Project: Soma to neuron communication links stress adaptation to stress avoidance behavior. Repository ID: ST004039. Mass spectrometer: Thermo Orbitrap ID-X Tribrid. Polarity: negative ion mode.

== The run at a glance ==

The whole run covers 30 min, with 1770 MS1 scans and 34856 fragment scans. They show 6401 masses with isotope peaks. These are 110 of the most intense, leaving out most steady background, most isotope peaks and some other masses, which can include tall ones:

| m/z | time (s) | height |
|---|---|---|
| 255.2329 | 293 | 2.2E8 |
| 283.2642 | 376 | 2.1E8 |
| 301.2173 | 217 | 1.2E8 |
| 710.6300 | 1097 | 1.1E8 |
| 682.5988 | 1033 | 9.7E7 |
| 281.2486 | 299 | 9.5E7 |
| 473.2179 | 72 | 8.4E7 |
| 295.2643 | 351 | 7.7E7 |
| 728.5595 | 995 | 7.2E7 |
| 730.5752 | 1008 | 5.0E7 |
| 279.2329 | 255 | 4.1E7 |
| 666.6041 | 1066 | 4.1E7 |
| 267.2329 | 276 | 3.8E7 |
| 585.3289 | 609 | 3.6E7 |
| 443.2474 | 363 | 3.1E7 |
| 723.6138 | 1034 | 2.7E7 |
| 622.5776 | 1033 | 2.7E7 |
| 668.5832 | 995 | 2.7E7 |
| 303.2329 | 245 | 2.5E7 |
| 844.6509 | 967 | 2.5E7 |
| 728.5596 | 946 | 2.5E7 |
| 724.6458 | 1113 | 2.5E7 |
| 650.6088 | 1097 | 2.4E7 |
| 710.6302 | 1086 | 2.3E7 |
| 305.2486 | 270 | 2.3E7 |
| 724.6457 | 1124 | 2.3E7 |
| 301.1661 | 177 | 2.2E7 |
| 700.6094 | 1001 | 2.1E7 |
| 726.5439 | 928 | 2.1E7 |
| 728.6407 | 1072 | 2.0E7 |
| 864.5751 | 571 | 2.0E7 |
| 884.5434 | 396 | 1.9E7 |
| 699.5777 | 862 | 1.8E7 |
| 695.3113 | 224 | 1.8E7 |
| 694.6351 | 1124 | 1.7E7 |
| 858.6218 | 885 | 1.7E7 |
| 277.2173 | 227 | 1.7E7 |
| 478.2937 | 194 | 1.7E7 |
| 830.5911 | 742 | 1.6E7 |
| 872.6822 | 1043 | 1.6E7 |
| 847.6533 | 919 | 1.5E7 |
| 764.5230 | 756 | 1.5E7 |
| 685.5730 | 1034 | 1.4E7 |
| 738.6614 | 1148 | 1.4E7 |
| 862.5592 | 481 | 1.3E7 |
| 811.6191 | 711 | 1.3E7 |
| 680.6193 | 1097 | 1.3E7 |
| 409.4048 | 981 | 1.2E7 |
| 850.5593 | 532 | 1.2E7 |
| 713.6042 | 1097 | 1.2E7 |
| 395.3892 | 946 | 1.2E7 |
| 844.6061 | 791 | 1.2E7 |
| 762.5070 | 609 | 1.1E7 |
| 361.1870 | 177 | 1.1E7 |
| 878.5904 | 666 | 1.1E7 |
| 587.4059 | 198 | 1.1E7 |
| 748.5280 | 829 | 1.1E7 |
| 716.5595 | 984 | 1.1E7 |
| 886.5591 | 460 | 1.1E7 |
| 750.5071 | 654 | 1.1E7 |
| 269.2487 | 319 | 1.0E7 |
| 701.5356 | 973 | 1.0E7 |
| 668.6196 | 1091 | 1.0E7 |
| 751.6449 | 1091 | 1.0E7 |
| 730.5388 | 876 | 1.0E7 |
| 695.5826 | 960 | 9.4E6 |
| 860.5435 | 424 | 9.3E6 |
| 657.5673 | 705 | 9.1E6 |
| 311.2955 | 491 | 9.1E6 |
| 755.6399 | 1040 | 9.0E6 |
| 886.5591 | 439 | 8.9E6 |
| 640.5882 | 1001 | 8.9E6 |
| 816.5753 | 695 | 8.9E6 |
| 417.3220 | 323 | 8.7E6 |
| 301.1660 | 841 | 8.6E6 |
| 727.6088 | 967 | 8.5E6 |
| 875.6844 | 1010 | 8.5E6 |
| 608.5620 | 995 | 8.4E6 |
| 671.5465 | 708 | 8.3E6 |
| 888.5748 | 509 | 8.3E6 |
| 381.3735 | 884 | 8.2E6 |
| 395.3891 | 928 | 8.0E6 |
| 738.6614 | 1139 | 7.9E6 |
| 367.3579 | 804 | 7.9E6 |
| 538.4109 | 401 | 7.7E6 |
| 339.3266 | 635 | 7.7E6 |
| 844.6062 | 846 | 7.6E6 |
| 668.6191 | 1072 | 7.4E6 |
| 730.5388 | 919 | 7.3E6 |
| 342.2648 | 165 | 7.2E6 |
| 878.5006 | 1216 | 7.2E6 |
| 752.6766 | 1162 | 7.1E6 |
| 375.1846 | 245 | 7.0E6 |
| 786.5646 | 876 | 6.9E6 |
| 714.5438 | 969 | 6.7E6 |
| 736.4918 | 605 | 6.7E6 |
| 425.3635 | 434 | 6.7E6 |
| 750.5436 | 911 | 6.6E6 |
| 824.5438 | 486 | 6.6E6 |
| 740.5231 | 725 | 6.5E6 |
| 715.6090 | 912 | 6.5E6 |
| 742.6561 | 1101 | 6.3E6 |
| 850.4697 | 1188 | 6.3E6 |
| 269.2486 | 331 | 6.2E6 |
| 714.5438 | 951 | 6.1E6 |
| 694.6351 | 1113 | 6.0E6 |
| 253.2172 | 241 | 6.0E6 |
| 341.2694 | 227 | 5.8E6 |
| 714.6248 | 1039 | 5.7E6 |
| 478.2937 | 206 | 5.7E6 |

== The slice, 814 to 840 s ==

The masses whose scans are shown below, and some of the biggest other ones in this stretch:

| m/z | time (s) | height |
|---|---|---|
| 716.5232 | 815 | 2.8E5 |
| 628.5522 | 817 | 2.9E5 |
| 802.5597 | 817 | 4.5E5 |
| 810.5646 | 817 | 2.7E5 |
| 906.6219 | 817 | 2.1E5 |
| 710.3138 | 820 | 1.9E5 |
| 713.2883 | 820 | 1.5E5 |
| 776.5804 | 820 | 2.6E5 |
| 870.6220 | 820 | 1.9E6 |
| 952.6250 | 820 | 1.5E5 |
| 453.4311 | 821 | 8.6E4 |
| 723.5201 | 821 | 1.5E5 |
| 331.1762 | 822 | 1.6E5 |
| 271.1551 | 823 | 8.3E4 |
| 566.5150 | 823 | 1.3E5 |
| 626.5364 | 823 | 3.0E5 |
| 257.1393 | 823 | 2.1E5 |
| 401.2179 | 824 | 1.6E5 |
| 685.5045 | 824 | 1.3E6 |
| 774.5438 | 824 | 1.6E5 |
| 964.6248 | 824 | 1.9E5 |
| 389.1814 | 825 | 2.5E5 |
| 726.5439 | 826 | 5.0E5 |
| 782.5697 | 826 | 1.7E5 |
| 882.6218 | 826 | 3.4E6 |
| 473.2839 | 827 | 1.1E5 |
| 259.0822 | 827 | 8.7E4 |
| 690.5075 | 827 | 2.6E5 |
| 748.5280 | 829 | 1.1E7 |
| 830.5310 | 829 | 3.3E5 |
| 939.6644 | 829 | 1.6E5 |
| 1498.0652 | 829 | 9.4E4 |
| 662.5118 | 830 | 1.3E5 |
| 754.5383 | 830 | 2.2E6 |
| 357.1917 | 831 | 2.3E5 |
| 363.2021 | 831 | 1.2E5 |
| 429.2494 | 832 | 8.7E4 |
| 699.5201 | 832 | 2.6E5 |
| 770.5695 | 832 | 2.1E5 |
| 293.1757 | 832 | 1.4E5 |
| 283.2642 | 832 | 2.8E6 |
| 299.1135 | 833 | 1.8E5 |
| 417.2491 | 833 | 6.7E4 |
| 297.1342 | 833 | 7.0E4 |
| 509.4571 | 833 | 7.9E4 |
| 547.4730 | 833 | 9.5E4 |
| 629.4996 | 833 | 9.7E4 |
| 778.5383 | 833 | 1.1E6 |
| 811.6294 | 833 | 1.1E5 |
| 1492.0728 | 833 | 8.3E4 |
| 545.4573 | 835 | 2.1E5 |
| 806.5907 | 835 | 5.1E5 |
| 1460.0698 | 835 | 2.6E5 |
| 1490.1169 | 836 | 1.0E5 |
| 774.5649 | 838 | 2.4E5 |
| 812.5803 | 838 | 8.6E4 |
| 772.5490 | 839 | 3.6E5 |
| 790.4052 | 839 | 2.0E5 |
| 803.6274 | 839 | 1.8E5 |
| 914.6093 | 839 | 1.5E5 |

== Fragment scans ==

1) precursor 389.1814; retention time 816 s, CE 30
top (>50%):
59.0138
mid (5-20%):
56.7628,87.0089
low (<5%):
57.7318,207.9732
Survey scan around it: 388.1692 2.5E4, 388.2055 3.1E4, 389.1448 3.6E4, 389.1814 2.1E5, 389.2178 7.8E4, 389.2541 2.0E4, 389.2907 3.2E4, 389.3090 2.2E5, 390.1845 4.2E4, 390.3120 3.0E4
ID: Composition C18H29O9-; not identified further. Confidence 0.92. The spectrum may be mixed.
Peak assignments: 59.0138 = C2H3O2- | 87.0089 = C3H3O3-

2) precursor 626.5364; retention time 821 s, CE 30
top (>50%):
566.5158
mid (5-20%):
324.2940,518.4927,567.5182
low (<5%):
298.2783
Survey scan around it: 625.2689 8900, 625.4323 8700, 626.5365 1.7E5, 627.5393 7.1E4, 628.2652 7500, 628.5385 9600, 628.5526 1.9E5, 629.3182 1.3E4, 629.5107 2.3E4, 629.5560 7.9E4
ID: Ion C37H72NO6-, likely [M+CH3COO]- of C35H69NO4; structure open. Confidence 0.98.
Peak assignments: 566.5158 = C35H68NO4- (C2H4O2 lost)

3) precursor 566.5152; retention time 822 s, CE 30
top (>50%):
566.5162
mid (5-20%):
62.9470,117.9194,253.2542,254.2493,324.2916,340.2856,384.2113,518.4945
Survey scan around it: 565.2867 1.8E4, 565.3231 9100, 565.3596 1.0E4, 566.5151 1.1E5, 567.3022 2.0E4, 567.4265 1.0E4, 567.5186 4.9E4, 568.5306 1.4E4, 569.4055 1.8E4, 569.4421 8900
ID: Appears at about the same time as scan 2, and the two masses fit one molecule, C35H69NO4, as [M+CH3COO]- there and [M-H]- here. That would make the ion C35H68NO4-.
Peak assignments: 253.2542 = C17H33O- | 254.2493 = C16H32NO- | 324.2916 = C20H38NO2- | 340.2856 = C20H38NO3- | 518.4945 = C34H64NO2- (CH4O2 lost) | 566.5162 = precursor

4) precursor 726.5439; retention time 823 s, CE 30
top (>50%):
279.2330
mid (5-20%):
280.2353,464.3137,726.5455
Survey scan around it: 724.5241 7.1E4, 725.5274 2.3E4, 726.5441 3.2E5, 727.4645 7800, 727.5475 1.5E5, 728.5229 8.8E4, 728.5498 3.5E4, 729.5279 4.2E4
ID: Ion C41H77NO7P-, likely [M-H]- of C41H78NO7P; structure open. Confidence 1.00.
Peak assignments: 279.2330 = C18H31O2- | 464.3137 = C23H47NO6P- | 726.5455 = precursor

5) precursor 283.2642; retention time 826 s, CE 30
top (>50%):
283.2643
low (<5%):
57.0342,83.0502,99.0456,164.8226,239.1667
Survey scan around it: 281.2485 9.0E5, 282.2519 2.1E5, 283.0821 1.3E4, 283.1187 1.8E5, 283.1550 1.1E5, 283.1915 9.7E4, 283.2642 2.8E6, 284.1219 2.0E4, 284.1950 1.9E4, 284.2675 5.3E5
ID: Composition C18H35O2-; not identified further. May be an in-source fragment. Confidence 0.95.
Peak assignments: 57.0342 = C3H5O- | 83.0502 = C5H7O- | 99.0456 = C5H7O2- | 283.2643 = precursor

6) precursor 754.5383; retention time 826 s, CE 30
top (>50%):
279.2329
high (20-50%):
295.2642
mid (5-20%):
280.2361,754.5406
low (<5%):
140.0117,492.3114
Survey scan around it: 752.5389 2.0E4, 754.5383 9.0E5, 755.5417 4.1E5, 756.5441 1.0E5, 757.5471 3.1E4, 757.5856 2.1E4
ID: Fragments are those of a phosphatidylethanolamine. Mass fits PE 18:2_19:1, C42H78NO8P, as [M-H]-.
Peak assignments: 140.0117 = C2H7NO4P- | 279.2329 = C18H31O2- | 295.2642 = C19H35O2- | 754.5406 = precursor

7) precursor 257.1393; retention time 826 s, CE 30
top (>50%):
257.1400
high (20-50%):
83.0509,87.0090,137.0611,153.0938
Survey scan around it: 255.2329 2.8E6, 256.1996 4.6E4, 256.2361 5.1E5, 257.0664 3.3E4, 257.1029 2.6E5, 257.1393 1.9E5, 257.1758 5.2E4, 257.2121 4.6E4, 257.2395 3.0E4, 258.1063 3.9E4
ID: Composition C13H21O5-; not identified further. Confidence 0.96.
Peak assignments: 83.0509 = C5H7O- | 87.0090 = C3H3O3- | 137.0611 = C8H9O2- | 257.1400 = precursor

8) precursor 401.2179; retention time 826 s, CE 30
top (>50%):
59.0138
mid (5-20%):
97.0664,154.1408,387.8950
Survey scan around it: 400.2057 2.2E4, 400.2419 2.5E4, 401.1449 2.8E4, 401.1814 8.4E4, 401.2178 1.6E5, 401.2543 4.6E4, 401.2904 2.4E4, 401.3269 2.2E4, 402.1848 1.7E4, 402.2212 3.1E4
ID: Composition C20H33O8-; not identified further. Confidence 1.00.
Peak assignments: 59.0138 = C2H3O2- | 97.0664 = C6H9O-

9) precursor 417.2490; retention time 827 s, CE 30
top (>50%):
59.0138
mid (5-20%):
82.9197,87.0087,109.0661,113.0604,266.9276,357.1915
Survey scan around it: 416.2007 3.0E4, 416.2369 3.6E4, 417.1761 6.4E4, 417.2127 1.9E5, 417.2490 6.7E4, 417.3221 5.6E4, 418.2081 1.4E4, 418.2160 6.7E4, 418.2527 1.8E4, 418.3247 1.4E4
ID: Composition C21H37O8-; not identified further. Confidence 0.91.
Peak assignments: 59.0138 = C2H3O2- | 87.0087 = C3H3O3- | 109.0661 = C7H9O- | 113.0604 = C6H9O2- | 357.1915 = C18H29O7- (C3H8O lost)

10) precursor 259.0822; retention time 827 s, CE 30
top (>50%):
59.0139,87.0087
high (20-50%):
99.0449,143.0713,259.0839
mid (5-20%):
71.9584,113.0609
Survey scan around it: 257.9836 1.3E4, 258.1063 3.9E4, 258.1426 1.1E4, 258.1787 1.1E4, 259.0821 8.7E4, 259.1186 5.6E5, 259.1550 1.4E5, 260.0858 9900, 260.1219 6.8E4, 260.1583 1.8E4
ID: Composition C11H15O7-; not identified further. Confidence 0.99.
Peak assignments: 59.0139 = C2H3O2- | 87.0087 = C3H3O3- | 99.0449 = C5H7O2- | 113.0609 = C6H9O2- | 143.0713 = C7H11O3- | 259.0839 = precursor

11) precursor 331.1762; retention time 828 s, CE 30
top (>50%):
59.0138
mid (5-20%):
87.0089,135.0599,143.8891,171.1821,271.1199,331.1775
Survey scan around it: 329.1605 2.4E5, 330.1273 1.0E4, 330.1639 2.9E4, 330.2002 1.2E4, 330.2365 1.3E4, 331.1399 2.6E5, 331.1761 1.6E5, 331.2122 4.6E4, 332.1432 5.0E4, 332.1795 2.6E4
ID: Composition C16H27O7-; not identified further. Confidence 0.98.
Peak assignments: 59.0138 = C2H3O2- | 87.0089 = C3H3O3- | 331.1775 = precursor

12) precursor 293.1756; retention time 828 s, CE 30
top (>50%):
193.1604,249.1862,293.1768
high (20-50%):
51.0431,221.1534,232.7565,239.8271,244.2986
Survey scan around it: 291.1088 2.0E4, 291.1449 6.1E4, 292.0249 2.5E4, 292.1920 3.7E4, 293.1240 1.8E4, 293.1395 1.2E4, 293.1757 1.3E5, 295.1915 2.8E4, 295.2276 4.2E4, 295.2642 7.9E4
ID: Composition C17H25O4-; not identified further. Confidence 0.96.
Peak assignments: 193.1604 = C13H21O- | 249.1862 = C16H25O2- (CO2 lost) | 293.1768 = precursor

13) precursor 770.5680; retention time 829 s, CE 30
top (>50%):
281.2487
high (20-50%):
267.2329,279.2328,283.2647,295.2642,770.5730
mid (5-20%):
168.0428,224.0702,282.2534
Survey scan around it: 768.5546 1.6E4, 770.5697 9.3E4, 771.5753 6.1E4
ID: Ion C43H81NO8P-, likely [M-H]- of C43H82NO8P; structure open. Confidence 0.98.
Peak assignments: 168.0428 = C4H11NO4P- | 224.0702 = C7H15NO5P- | 267.2329 = C17H31O2- | 279.2328 = C18H31O2- | 281.2487 = C18H33O2- | 283.2647 = C18H35O2- | 295.2642 = C19H35O2- | 770.5730 = precursor

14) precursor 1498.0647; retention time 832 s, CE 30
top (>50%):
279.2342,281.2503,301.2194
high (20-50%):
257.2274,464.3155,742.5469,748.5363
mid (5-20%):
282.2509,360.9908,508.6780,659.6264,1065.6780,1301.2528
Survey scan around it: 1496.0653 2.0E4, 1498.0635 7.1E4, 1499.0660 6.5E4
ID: Tentative composition C86H151N2O14P2-. Another ion of the same compound would help confirm this.

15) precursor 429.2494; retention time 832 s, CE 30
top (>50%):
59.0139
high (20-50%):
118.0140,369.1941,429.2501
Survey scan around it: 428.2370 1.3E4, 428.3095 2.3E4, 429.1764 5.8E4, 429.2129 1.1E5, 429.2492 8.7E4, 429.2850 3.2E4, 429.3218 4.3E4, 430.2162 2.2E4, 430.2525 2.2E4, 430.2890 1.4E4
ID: Tentative composition C22H37O8-. A better scan would help confirm this. Confidence 0.85. The spectrum may be mixed.
Peak assignments: 59.0139 = C2H3O2- | 429.2501 = precursor

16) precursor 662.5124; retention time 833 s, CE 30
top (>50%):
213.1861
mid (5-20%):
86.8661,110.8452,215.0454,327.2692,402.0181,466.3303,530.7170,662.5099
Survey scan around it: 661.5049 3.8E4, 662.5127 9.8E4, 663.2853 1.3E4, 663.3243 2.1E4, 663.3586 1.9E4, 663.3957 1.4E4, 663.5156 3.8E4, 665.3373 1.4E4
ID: Tentative composition C36H73NO7P-. Confidence 0.78.
Peak assignments: 213.1861 = C13H25O2- | 327.2692 = C23H35O- | 466.3303 = C23H49NO6P- | 662.5099 = precursor

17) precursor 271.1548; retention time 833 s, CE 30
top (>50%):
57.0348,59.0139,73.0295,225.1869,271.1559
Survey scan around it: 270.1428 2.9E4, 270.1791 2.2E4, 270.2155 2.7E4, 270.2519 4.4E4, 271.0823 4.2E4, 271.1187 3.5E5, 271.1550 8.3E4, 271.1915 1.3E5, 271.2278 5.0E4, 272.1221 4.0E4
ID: Ion C14H23O5-, likely [M-H]- of C14H24O5; structure open. Confidence 0.80. The spectrum may be mixed.
Peak assignments: 57.0348 = C3H5O- | 59.0139 = C2H3O2- | 73.0295 = C3H5O2- | 271.1559 = precursor

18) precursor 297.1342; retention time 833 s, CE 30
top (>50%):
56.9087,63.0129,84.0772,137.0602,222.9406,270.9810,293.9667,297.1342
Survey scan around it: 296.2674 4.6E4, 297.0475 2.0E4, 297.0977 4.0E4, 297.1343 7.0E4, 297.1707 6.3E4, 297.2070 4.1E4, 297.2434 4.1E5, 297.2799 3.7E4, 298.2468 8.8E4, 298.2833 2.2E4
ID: Tentative composition C15H21O6-. A better scan would help confirm this. The spectrum may be mixed.

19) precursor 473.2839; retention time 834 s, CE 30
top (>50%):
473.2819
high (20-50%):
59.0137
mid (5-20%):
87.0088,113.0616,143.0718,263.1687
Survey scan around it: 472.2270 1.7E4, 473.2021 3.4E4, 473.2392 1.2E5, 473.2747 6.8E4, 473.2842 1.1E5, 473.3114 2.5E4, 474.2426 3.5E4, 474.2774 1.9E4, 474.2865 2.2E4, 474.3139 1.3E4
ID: No formula scored well. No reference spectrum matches. The spectrum may be mixed.

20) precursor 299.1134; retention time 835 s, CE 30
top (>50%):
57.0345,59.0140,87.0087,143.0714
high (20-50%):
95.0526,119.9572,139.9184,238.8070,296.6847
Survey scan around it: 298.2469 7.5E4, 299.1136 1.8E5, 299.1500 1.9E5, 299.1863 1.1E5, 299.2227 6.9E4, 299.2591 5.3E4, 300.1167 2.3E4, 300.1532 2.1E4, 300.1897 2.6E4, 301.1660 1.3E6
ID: Tentative composition C14H19O7-. Confidence 0.76. The spectrum may be mixed.
Peak assignments: 57.0345 = C3H5O- | 59.0140 = C2H3O2- | 87.0087 = C3H3O3- | 143.0714 = C7H11O3-

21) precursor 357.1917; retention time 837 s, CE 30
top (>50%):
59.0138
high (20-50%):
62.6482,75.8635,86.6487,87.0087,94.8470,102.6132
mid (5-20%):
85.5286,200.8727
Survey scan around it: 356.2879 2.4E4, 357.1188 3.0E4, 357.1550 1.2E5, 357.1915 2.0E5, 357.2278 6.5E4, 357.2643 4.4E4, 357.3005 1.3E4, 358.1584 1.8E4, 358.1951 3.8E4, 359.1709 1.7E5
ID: Composition C18H29O7-; not identified further. Confidence 0.95. The spectrum may be mixed.
Peak assignments: 59.0138 = C2H3O2- | 87.0087 = C3H3O3-

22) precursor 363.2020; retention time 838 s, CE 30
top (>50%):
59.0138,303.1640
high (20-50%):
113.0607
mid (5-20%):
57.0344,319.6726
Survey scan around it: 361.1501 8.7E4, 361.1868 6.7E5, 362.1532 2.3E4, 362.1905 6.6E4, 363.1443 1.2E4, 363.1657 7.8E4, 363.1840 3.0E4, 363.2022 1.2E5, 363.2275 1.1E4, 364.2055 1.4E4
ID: Composition C17H31O8-; not identified further. A better scan would help confirm this. Confidence 0.92. The spectrum may be mixed.
Peak assignments: 57.0344 = C3H5O- | 59.0138 = C2H3O2- | 113.0607 = C6H9O2-

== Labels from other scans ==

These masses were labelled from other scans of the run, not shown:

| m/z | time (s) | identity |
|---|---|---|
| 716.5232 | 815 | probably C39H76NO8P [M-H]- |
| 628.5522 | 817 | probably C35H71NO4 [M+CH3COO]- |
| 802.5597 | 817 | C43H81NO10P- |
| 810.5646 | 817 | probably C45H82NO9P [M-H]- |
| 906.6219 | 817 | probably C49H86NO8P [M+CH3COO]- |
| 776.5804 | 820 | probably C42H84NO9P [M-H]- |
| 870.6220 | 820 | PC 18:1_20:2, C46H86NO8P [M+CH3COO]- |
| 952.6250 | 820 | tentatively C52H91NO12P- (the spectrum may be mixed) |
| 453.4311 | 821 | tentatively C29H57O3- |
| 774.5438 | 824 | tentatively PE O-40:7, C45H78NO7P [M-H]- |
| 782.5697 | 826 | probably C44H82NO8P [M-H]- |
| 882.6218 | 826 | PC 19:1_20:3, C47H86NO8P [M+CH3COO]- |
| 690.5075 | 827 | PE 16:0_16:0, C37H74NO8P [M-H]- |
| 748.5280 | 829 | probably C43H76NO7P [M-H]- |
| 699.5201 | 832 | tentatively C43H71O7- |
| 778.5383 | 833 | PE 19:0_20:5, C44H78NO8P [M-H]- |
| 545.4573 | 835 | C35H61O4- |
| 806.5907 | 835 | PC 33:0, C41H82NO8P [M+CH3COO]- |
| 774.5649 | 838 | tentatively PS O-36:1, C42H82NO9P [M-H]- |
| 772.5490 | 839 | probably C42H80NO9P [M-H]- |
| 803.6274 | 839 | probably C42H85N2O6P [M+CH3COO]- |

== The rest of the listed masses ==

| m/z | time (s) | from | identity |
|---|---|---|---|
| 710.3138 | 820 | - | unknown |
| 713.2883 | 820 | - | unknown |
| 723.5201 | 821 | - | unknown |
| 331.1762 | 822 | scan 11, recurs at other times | C16H27O7- (perhaps background, or a peak's tail) |
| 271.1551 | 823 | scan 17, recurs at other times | probably C14H24O5 [M-H]- (the spectrum may be mixed) (perhaps background, or a peak's tail) |
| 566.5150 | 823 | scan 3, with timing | probably [M-H]- of the molecule that gives 626.5364 (C35H69NO4) |
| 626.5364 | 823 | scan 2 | probably C35H69NO4 [M+CH3COO]- |
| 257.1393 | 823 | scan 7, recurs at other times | C13H21O5- (perhaps background, or a peak's tail) |
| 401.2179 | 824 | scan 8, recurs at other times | C20H33O8- (perhaps background, or a peak's tail) |
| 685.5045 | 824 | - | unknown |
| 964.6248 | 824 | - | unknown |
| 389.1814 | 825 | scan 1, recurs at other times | C18H29O9- (the spectrum may be mixed) (perhaps background, or a peak's tail) |
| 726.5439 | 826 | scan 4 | probably C41H78NO7P [M-H]- |
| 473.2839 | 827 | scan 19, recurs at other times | unknown (perhaps background, or a peak's tail) |
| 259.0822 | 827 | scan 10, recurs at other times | C11H15O7- (perhaps background, or a peak's tail) |
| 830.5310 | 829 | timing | probably [M-H+CH3COONa]- of the molecule that gives 748.5280 (C43H76NO7P) |
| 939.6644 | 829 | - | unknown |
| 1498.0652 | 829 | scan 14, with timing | probably [2M-H]- of the molecule that gives 748.5280 (C43H76NO7P) |
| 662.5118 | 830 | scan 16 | tentatively C36H73NO7P- |
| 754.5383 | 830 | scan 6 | PE 18:2_19:1, C42H78NO8P [M-H]- |
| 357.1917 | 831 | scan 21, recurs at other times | C18H29O7- (the spectrum may be mixed) (perhaps background, or a peak's tail) |
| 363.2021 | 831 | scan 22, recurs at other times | probably C17H31O8- (the spectrum may be mixed) (perhaps background, or a peak's tail) |
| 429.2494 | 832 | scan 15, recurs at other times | tentatively C22H37O8- (the spectrum may be mixed) (perhaps background, or a peak's tail) |
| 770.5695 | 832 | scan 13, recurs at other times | probably C43H82NO8P [M-H]- (perhaps background, or a peak's tail) |
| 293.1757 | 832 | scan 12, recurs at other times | C17H25O4- (perhaps background, or a peak's tail) |
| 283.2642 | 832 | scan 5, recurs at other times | C18H35O2- (perhaps background, or a peak's tail) |
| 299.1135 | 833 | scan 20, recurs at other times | tentatively C14H19O7- (the spectrum may be mixed) (perhaps background, or a peak's tail) |
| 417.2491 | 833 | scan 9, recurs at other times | C21H37O8- (perhaps background, or a peak's tail) |
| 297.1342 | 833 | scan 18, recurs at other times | tentatively C15H21O6- (the spectrum may be mixed) (perhaps background, or a peak's tail) |
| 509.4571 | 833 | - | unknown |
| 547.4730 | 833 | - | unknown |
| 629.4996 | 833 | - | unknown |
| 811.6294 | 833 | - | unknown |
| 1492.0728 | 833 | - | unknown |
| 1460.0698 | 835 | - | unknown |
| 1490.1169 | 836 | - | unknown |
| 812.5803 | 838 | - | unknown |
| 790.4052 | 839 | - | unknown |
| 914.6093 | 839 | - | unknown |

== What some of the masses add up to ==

- At 823 s, 2 masses probably come from one molecule, C35H69NO4: 626.5364 [M+CH3COO]- and 566.5150 [M-H]-.
- At 829 s, 3 masses probably come from one molecule, C43H76NO7P: 748.5280 [M-H]-, 830.5310 [M-H+CH3COONa]- and 1498.0652 [2M-H]-.